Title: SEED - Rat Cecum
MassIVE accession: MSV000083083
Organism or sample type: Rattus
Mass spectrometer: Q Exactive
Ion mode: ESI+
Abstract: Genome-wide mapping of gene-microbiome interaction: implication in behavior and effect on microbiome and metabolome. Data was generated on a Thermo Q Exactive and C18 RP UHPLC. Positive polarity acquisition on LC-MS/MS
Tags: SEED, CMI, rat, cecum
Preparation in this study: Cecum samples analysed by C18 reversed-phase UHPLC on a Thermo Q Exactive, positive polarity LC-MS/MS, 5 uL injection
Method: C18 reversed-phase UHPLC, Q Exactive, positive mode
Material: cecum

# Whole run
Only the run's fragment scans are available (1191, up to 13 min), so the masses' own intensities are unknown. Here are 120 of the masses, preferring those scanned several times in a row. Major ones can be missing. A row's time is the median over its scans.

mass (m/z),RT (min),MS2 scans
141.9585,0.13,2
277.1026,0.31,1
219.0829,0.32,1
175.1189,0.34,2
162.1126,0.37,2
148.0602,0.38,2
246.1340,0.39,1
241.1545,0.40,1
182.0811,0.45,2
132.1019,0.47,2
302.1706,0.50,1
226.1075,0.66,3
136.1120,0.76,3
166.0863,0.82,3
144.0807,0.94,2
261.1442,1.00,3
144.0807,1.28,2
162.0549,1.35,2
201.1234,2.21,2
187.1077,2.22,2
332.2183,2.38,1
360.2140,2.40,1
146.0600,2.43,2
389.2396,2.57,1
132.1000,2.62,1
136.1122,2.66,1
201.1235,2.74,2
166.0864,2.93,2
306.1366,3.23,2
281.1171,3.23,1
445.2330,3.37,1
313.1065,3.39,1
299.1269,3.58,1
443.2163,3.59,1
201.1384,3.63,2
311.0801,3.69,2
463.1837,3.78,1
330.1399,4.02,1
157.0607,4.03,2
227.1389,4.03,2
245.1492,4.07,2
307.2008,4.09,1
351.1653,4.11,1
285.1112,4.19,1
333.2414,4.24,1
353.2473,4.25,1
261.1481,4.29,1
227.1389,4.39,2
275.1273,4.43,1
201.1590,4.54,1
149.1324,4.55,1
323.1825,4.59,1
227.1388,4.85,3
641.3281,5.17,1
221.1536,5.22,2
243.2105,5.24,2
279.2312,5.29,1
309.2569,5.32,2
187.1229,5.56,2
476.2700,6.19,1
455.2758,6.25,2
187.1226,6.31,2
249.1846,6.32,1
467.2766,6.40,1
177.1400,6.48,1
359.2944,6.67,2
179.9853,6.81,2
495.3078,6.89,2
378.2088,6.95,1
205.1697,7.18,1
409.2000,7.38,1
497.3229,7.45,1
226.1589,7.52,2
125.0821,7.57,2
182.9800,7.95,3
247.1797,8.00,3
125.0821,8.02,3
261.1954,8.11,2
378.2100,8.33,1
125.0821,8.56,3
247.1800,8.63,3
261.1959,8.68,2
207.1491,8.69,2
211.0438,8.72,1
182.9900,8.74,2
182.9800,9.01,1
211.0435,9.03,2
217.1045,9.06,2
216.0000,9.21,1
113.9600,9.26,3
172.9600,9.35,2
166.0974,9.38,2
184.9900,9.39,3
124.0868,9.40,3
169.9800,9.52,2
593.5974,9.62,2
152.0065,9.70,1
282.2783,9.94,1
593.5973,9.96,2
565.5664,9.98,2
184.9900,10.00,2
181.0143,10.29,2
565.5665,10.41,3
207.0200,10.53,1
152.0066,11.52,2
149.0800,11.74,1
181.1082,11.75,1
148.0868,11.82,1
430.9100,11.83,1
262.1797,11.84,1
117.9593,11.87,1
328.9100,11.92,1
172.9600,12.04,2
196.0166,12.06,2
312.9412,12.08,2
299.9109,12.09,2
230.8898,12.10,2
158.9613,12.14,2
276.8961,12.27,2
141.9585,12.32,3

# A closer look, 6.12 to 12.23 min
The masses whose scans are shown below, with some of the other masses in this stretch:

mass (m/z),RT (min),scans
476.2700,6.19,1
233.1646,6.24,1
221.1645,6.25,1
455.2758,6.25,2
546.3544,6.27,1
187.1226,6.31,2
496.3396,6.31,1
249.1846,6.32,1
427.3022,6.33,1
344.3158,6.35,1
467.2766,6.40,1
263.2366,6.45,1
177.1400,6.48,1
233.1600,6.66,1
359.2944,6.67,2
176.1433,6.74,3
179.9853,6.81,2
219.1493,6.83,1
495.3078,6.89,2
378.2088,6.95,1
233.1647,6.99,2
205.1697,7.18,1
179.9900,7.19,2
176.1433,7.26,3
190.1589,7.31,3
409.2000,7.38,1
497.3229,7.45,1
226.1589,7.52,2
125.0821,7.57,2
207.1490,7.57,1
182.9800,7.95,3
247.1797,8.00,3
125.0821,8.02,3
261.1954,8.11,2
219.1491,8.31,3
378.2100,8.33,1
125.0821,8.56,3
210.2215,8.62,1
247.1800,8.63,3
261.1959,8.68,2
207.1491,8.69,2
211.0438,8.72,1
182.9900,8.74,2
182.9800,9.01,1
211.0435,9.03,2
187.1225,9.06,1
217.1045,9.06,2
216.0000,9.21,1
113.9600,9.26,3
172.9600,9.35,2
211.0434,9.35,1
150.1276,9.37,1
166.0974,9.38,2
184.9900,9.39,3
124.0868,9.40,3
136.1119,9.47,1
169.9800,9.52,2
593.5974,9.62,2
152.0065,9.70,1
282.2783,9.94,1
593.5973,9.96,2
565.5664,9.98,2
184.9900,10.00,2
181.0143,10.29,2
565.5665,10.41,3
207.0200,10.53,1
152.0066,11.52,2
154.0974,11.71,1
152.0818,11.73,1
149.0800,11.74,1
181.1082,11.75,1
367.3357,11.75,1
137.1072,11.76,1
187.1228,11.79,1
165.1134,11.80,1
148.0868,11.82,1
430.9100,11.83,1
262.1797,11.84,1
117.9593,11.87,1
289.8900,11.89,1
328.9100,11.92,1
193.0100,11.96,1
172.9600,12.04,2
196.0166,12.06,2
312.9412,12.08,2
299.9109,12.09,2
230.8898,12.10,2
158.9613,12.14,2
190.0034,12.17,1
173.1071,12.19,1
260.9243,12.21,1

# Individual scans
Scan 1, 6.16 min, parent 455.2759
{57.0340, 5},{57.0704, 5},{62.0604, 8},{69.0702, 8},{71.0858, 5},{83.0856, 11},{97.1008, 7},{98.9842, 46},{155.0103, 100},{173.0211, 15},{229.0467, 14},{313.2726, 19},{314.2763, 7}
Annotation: Likely formula C21H43O8P ([M+H]+, ion C21H44O8P+). Class: Glycerophospholipids.
Fragment ions:
m/z 57.0340 C3H5O+
m/z 57.0704 C4H9+
m/z 69.0702 C5H9+
m/z 71.0858 C5H11+
m/z 83.0856 C6H11+
m/z 97.1008 C7H13+
m/z 98.9842 H4O4P+
m/z 155.0103 C3H8O5P+
m/z 173.0211 C3H10O6P+
m/z 229.0467 C6H14O7P+
m/z 313.2726 C19H37O3+

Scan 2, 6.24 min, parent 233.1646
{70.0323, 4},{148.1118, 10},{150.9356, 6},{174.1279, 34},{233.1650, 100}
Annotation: Likely formula C14H20N2O ([M+H]+, ion C14H21N2O+).
Fragment ions:
m/z 148.1118 C10H14N+
m/z 174.1279 C12H16N+
m/z 233.1650 precursor

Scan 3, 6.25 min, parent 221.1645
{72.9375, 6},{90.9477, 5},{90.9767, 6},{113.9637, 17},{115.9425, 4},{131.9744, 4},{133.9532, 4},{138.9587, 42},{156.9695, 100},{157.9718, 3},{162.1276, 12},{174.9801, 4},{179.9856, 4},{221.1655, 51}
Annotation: Likely inorganic or metal-containing ion.

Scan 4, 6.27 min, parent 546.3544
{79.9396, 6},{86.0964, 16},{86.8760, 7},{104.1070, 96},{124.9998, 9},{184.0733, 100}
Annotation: LPC 20:3, C28H52NO7P, [M+H]+; lysophosphatidylcholine by its class-specific fragments.
Fragment ions:
m/z 86.0964 C5H12N+
m/z 104.1070 C5H14NO+
m/z 124.9998 C2H6O4P+
m/z 184.0733 C5H15NO4P+

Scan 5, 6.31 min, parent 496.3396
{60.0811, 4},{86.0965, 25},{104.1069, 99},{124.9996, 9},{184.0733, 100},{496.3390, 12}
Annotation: lysophosphatidylcholine; LPC 16:0; C24H50NO7P; [M+H]+.
Fragment ions:
m/z 86.0965 C5H12N+
m/z 104.1069 C5H14NO+
m/z 124.9996 C2H6O4P+
m/z 184.0733 C5H15NO4P+
m/z 496.3390 precursor

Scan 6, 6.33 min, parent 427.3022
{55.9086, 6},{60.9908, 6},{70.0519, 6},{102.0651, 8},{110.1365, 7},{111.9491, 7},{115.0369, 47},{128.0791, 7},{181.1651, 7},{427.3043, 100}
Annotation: Ion formula C22H44NaO6+; adduct and structure open. A better scan would help confirm this.

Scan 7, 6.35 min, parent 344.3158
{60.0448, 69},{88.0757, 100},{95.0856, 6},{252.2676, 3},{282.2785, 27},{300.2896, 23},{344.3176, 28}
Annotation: Ion formula C20H42NO3+; adduct and structure open.
Candidates for C20H41NO3 [M+H]+, with the chance of each:
4-(hydroxymethyl)-2-methyl-6-tetradecyl-1,3-oxazinan-5-ol, CCCCCCCCCCCCCCC1OC(C)NC(CO)C1O 39%
none of these 61%
Fragment ions:
m/z 60.0448 C2H6NO+
m/z 88.0757 C4H10NO+
m/z 95.0856 C7H11+
m/z 282.2785 C18H36NO+
m/z 300.2896 C18H38NO2+
m/z 344.3176 precursor

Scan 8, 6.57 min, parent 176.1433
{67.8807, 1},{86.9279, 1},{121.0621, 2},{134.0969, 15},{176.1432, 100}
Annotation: Ion formula C12H18N+; adduct and structure open.
Fragment ions:
m/z 134.0969 C9H12N+
m/z 176.1432 precursor

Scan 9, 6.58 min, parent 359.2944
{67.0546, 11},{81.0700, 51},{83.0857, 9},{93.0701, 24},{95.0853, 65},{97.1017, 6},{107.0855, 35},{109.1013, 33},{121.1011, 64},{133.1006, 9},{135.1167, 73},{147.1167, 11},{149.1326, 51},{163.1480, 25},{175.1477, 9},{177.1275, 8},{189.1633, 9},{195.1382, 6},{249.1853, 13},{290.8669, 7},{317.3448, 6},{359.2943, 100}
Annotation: Ion formula C24H39O2+; adduct and structure open.
Fragment ions:
m/z 67.0546 C5H7+
m/z 81.0700 C6H9+
m/z 83.0857 C6H11+
m/z 93.0701 C7H9+
m/z 95.0853 C7H11+
m/z 97.1017 C7H13+
m/z 107.0855 C8H11+
m/z 109.1013 C8H13+
m/z 121.1011 C9H13+
m/z 133.1006 C10H13+
m/z 135.1167 C10H15+
m/z 147.1167 C11H15+
m/z 149.1326 C11H17+
m/z 163.1480 C12H19+
m/z 175.1477 C13H19+
m/z 177.1275 C12H17O+
m/z 189.1633 C14H21+
m/z 195.1382 C12H19O2+
m/z 249.1853 C16H25O2+
m/z 359.2943 precursor

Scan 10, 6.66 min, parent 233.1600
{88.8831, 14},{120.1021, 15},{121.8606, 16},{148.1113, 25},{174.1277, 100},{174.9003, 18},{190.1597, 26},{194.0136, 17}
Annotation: Fragments with one fitting formula: 120.1021 C5H14NO2+.

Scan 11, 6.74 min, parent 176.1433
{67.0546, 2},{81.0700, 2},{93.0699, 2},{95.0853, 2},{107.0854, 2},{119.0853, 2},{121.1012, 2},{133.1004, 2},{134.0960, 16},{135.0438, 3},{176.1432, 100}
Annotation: Ion formula C12H18N+; adduct and structure open.
Fragment ions:
m/z 67.0546 C5H7+
m/z 81.0700 C6H9+
m/z 93.0699 C7H9+
m/z 95.0853 C7H11+
m/z 107.0854 C8H11+
m/z 119.0853 C9H11+
m/z 121.1012 C9H13+
m/z 133.1004 C10H13+
m/z 134.0960 C9H12N+
m/z 176.1432 precursor

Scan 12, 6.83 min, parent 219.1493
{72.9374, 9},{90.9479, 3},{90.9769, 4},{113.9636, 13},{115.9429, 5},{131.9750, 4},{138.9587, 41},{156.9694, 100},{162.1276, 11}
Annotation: Ion formula C13H19N2O+; adduct and structure open. A better scan would help confirm this. Much of the strong signal is not assigned to this ion.

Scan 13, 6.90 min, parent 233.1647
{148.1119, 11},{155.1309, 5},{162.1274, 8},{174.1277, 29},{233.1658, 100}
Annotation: Ion formula C14H21N2O+; adduct and structure open.
Fragment ions:
m/z 148.1119 C10H14N+
m/z 162.1274 C11H16N+
m/z 174.1277 C12H16N+
m/z 233.1658 precursor

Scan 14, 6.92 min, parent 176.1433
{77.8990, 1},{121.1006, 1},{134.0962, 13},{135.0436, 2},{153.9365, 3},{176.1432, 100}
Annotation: Ion formula C12H18N+; adduct and structure open.
Fragment ions:
m/z 121.1006 C9H13+
m/z 134.0962 C9H12N+
m/z 176.1432 precursor

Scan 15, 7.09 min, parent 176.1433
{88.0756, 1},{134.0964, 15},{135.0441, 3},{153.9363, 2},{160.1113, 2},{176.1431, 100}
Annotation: Ion formula C12H18N+; adduct and structure open.
Fragment ions:
m/z 134.0964 C9H12N+
m/z 160.1113 C11H14N+
m/z 176.1431 precursor

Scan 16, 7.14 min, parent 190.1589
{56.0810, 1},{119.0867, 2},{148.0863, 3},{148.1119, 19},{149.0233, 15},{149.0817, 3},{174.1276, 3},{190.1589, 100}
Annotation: Ion formula C13H20N+; adduct and structure open.
Fragment ions:
m/z 148.1119 C10H14N+
m/z 174.1276 C12H16N+
m/z 190.1589 precursor

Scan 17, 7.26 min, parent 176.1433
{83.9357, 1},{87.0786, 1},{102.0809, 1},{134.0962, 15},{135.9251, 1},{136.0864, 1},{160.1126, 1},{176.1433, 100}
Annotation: Ion formula C12H18N+; adduct and structure open.
Fragment ions:
m/z 134.0962 C9H12N+
m/z 160.1126 C11H14N+
m/z 176.1433 precursor

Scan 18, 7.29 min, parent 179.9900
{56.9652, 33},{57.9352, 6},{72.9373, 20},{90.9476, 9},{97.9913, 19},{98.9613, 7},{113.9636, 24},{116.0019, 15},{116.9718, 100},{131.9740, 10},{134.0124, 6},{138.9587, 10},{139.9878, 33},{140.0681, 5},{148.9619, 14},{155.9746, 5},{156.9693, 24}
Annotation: Likely inorganic or metal-containing ion.

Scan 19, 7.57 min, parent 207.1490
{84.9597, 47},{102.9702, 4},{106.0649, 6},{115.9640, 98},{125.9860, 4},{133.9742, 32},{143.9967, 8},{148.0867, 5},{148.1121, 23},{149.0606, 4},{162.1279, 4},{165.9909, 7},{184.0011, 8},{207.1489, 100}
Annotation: Fragments with one fitting formula: 148.1121 C10H14N+, 106.0649 C7H8N+.

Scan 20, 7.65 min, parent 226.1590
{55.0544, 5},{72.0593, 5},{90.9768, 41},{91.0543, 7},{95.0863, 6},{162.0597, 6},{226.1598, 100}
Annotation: Fragments with one fitting formula: 95.0863 C7H11+, 91.0543 C7H7+, 55.0544 C4H7+. Commonly read as 91.0543 (benzyl or tropylium), though other structures fit.

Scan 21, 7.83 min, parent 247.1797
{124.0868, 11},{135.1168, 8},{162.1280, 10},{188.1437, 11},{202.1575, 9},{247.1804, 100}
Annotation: Best ion formula, uncertain: C15H23N2O+.
Candidates for C15H22N2O [M+H]+, with the chance of each:
CC(=O)NCCCCNCC=Cc1ccccc1 18%
none of these 82%
Fragment ions:
m/z 135.1168 C10H15+
m/z 162.1280 C11H16N+
m/z 188.1437 C13H18N+
m/z 247.1804 precursor

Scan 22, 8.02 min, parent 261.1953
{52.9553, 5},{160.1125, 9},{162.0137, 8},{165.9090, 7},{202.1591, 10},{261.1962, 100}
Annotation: Best ion formula, uncertain: C16H25N2O+.

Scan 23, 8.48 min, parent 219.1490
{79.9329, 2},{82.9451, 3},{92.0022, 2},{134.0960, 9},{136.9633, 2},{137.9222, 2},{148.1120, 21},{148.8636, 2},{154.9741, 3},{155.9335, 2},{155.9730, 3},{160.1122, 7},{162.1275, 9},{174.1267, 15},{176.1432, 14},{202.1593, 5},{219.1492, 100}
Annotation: Best ion formula, uncertain: C13H19N2O+. A better scan would help confirm this.
Fragment ions:
m/z 134.0960 C9H12N+
m/z 148.1120 C10H14N+
m/z 160.1122 C11H14N+
m/z 162.1275 C11H16N+
m/z 174.1267 C12H16N+
m/z 176.1432 C12H18N+
m/z 219.1492 precursor

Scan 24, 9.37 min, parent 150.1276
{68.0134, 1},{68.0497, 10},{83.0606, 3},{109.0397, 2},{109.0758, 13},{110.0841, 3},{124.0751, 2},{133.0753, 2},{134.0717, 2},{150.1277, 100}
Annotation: Ion formula C10H16N+; adduct and structure open.

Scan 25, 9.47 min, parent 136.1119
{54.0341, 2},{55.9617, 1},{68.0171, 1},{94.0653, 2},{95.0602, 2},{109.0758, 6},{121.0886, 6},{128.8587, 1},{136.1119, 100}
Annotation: Ion formula C9H14N+; adduct and structure open.

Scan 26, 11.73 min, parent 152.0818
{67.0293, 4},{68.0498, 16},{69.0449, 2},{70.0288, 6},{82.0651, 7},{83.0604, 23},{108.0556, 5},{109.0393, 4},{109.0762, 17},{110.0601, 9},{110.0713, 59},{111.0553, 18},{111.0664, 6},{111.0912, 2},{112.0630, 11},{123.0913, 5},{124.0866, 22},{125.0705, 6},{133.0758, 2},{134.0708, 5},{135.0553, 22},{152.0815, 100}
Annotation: Ion formula C7H10N3O+; adduct and structure open.
Fragment ions:
m/z 67.0293 C3H3N2+
m/z 68.0498 C4H6N+
m/z 69.0449 C3H5N2+
m/z 70.0288 C3H4NO+
m/z 82.0651 C5H8N+
m/z 83.0604 C4H7N2+
m/z 108.0556 C5H6N3+
m/z 109.0393 C5H5N2O+
m/z 109.0762 C6H9N2+
m/z 110.0601 C6H8NO+
m/z 110.0713 C5H8N3+
m/z 111.0553 C5H7N2O+
m/z 124.0866 C6H10N3+
m/z 125.0705 C6H9N2O+
m/z 134.0708 C7H8N3+
m/z 135.0553 C7H7N2O+
m/z 152.0815 precursor

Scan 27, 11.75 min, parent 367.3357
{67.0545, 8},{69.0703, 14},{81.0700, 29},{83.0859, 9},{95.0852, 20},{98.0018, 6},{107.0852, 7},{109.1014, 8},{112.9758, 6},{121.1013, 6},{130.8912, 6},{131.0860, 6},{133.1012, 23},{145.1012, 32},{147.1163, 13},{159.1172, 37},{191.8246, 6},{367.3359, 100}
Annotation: Ion formula C27H43+; adduct and structure open. Class: Steroids and steroid derivatives.
Fragment ions:
m/z 67.0545 C5H7+
m/z 69.0703 C5H9+
m/z 81.0700 C6H9+
m/z 83.0859 C6H11+
m/z 95.0852 C7H11+
m/z 107.0852 C8H11+
m/z 109.1014 C8H13+
m/z 121.1013 C9H13+
m/z 131.0860 C10H11+
m/z 133.1012 C10H13+
m/z 145.1012 C11H13+
m/z 147.1163 C11H15+
m/z 159.1172 C12H15+
m/z 367.3359 precursor

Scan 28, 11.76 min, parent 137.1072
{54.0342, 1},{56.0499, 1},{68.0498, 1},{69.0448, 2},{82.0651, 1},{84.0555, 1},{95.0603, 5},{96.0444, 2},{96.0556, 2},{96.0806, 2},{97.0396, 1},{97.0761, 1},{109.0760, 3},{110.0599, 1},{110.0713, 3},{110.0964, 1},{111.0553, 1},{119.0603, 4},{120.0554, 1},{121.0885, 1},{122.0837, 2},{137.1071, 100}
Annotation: Ion formula C8H13N2+; adduct and structure open.
Fragment ions:
m/z 54.0342 C3H4N+
m/z 56.0499 C3H6N+
m/z 68.0498 C4H6N+
m/z 69.0448 C3H5N2+
m/z 82.0651 C5H8N+
m/z 95.0603 C5H7N2+
m/z 96.0806 C6H10N+
m/z 97.0761 C5H9N2+
m/z 109.0760 C6H9N2+
m/z 110.0964 C7H12N+
m/z 121.0885 C8H11N+•
m/z 122.0837 C7H10N2+•
m/z 137.1071 precursor

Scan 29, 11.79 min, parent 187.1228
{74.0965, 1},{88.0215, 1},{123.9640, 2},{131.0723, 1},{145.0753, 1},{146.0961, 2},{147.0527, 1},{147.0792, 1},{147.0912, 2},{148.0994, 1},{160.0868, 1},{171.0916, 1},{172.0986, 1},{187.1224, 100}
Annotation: Best ion formula, uncertain: C12H15N2+.
Fragment ions:
m/z 131.0723 C9H9N+•
m/z 145.0753 C9H9N2+
m/z 146.0961 C10H12N+
m/z 147.0912 C9H11N2+
m/z 148.0994 C9H12N2+•
m/z 171.0916 C11H11N2+
m/z 172.0986 C11H12N2+•
m/z 187.1224 precursor

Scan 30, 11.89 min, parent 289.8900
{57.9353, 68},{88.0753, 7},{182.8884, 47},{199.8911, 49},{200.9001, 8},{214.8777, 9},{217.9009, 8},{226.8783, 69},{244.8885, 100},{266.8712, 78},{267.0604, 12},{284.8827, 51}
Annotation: Likely inorganic or metal-containing ion.

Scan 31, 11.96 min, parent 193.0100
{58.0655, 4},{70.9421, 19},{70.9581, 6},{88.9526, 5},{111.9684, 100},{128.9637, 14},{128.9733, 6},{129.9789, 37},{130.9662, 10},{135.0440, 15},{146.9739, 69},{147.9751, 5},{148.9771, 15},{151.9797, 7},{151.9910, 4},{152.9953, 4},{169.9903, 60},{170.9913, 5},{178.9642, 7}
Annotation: Likely inorganic or metal-containing ion.

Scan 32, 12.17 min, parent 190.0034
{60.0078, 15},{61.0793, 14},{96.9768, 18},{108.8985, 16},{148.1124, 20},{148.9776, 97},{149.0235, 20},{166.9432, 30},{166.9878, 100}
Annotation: Likely inorganic or metal-containing ion.

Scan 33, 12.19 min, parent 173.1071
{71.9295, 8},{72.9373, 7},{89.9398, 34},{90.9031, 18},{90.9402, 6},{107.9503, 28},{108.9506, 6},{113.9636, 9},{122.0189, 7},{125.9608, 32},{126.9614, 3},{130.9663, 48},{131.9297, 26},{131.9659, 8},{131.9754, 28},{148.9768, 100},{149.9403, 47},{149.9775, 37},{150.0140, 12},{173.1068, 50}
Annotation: Likely inorganic or metal-containing ion.

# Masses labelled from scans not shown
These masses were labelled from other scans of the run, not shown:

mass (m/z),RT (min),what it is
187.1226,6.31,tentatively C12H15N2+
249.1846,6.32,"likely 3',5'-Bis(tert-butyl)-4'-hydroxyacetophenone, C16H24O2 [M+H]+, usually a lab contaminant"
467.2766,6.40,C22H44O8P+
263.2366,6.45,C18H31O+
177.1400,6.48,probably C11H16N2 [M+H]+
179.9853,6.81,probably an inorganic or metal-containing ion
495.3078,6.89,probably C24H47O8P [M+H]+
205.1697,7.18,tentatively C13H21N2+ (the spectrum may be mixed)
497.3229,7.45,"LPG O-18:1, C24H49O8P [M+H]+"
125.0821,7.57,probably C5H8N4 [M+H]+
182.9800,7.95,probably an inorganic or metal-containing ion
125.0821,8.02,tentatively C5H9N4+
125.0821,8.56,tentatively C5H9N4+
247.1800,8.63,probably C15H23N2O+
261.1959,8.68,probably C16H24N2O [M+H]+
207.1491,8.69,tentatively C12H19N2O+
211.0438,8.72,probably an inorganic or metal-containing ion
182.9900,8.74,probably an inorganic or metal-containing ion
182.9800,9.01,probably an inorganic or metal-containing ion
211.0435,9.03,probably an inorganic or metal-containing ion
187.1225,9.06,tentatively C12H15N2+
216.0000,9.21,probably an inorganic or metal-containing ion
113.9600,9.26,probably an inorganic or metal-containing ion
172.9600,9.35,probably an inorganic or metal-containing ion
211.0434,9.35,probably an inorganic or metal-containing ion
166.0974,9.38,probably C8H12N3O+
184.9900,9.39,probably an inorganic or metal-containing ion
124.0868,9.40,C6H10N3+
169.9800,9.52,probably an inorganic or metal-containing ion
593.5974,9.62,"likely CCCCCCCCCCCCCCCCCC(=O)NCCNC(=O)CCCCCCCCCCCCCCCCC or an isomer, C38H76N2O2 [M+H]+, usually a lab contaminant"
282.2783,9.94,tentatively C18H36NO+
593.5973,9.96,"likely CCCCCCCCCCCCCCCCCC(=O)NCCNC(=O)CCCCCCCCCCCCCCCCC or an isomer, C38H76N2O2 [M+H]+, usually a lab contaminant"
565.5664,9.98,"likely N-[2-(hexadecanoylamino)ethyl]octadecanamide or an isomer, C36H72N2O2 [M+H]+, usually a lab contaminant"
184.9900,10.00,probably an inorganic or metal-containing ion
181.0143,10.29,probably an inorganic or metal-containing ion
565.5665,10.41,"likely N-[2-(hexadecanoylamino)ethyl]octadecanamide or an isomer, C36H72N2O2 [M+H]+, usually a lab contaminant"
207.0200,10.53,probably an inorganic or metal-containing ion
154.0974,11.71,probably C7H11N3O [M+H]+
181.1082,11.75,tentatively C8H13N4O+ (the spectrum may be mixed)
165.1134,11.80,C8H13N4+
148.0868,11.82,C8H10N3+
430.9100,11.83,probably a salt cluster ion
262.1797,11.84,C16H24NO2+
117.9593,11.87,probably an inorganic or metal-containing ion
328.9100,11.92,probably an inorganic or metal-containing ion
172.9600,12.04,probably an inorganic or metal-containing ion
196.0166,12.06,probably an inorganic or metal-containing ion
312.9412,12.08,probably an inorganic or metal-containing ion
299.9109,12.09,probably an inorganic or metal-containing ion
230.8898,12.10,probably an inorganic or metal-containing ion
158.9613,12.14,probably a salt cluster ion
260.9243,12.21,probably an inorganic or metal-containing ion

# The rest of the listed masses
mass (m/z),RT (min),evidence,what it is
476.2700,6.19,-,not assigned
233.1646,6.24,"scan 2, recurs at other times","probably C14H20N2O [M+H]+ (perhaps background, or a peak's tail)"
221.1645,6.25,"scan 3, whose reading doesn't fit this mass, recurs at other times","not assigned (perhaps background, or a peak's tail)"
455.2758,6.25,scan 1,probably C21H43O8P [M+H]+
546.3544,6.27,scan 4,"LPC 20:3, C28H52NO7P [M+H]+"
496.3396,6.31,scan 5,"LPC 16:0, C24H50NO7P [M+H]+"
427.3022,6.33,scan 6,probably C22H44NaO6+
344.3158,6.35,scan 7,C20H42NO3+
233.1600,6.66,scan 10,not assigned
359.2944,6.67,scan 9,C24H39O2+
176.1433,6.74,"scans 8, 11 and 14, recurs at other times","C12H18N+ (perhaps background, or a peak's tail)"
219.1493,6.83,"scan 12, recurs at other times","probably C13H19N2O+ (the spectrum may be mixed) (perhaps background, or a peak's tail)"
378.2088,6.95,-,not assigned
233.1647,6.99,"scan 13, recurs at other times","C14H21N2O+ (perhaps background, or a peak's tail)"
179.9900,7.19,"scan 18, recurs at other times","probably an inorganic or metal-containing ion (perhaps background, or a peak's tail)"
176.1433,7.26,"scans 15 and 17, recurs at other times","C12H18N+ (perhaps background, or a peak's tail)"
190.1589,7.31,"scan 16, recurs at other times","C13H20N+ (perhaps background, or a peak's tail)"
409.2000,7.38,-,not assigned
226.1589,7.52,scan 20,not assigned
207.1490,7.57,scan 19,not assigned
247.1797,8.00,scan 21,tentatively C15H23N2O+
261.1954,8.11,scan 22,tentatively C16H25N2O+
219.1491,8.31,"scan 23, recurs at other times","tentatively C13H19N2O+ (perhaps background, or a peak's tail)"
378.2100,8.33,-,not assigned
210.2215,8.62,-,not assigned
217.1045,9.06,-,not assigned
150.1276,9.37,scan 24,probably C10H16N+
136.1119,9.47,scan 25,probably C9H14N+
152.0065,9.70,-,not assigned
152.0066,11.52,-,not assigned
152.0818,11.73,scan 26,C7H10N3O+
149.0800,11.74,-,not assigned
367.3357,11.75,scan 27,C27H43+
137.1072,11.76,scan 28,C8H13N2+
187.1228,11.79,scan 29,tentatively C12H15N2+
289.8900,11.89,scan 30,probably an inorganic or metal-containing ion
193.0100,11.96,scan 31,probably an inorganic or metal-containing ion
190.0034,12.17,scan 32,probably an inorganic or metal-containing ion
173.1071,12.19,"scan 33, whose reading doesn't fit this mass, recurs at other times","not assigned (perhaps background, or a peak's tail)"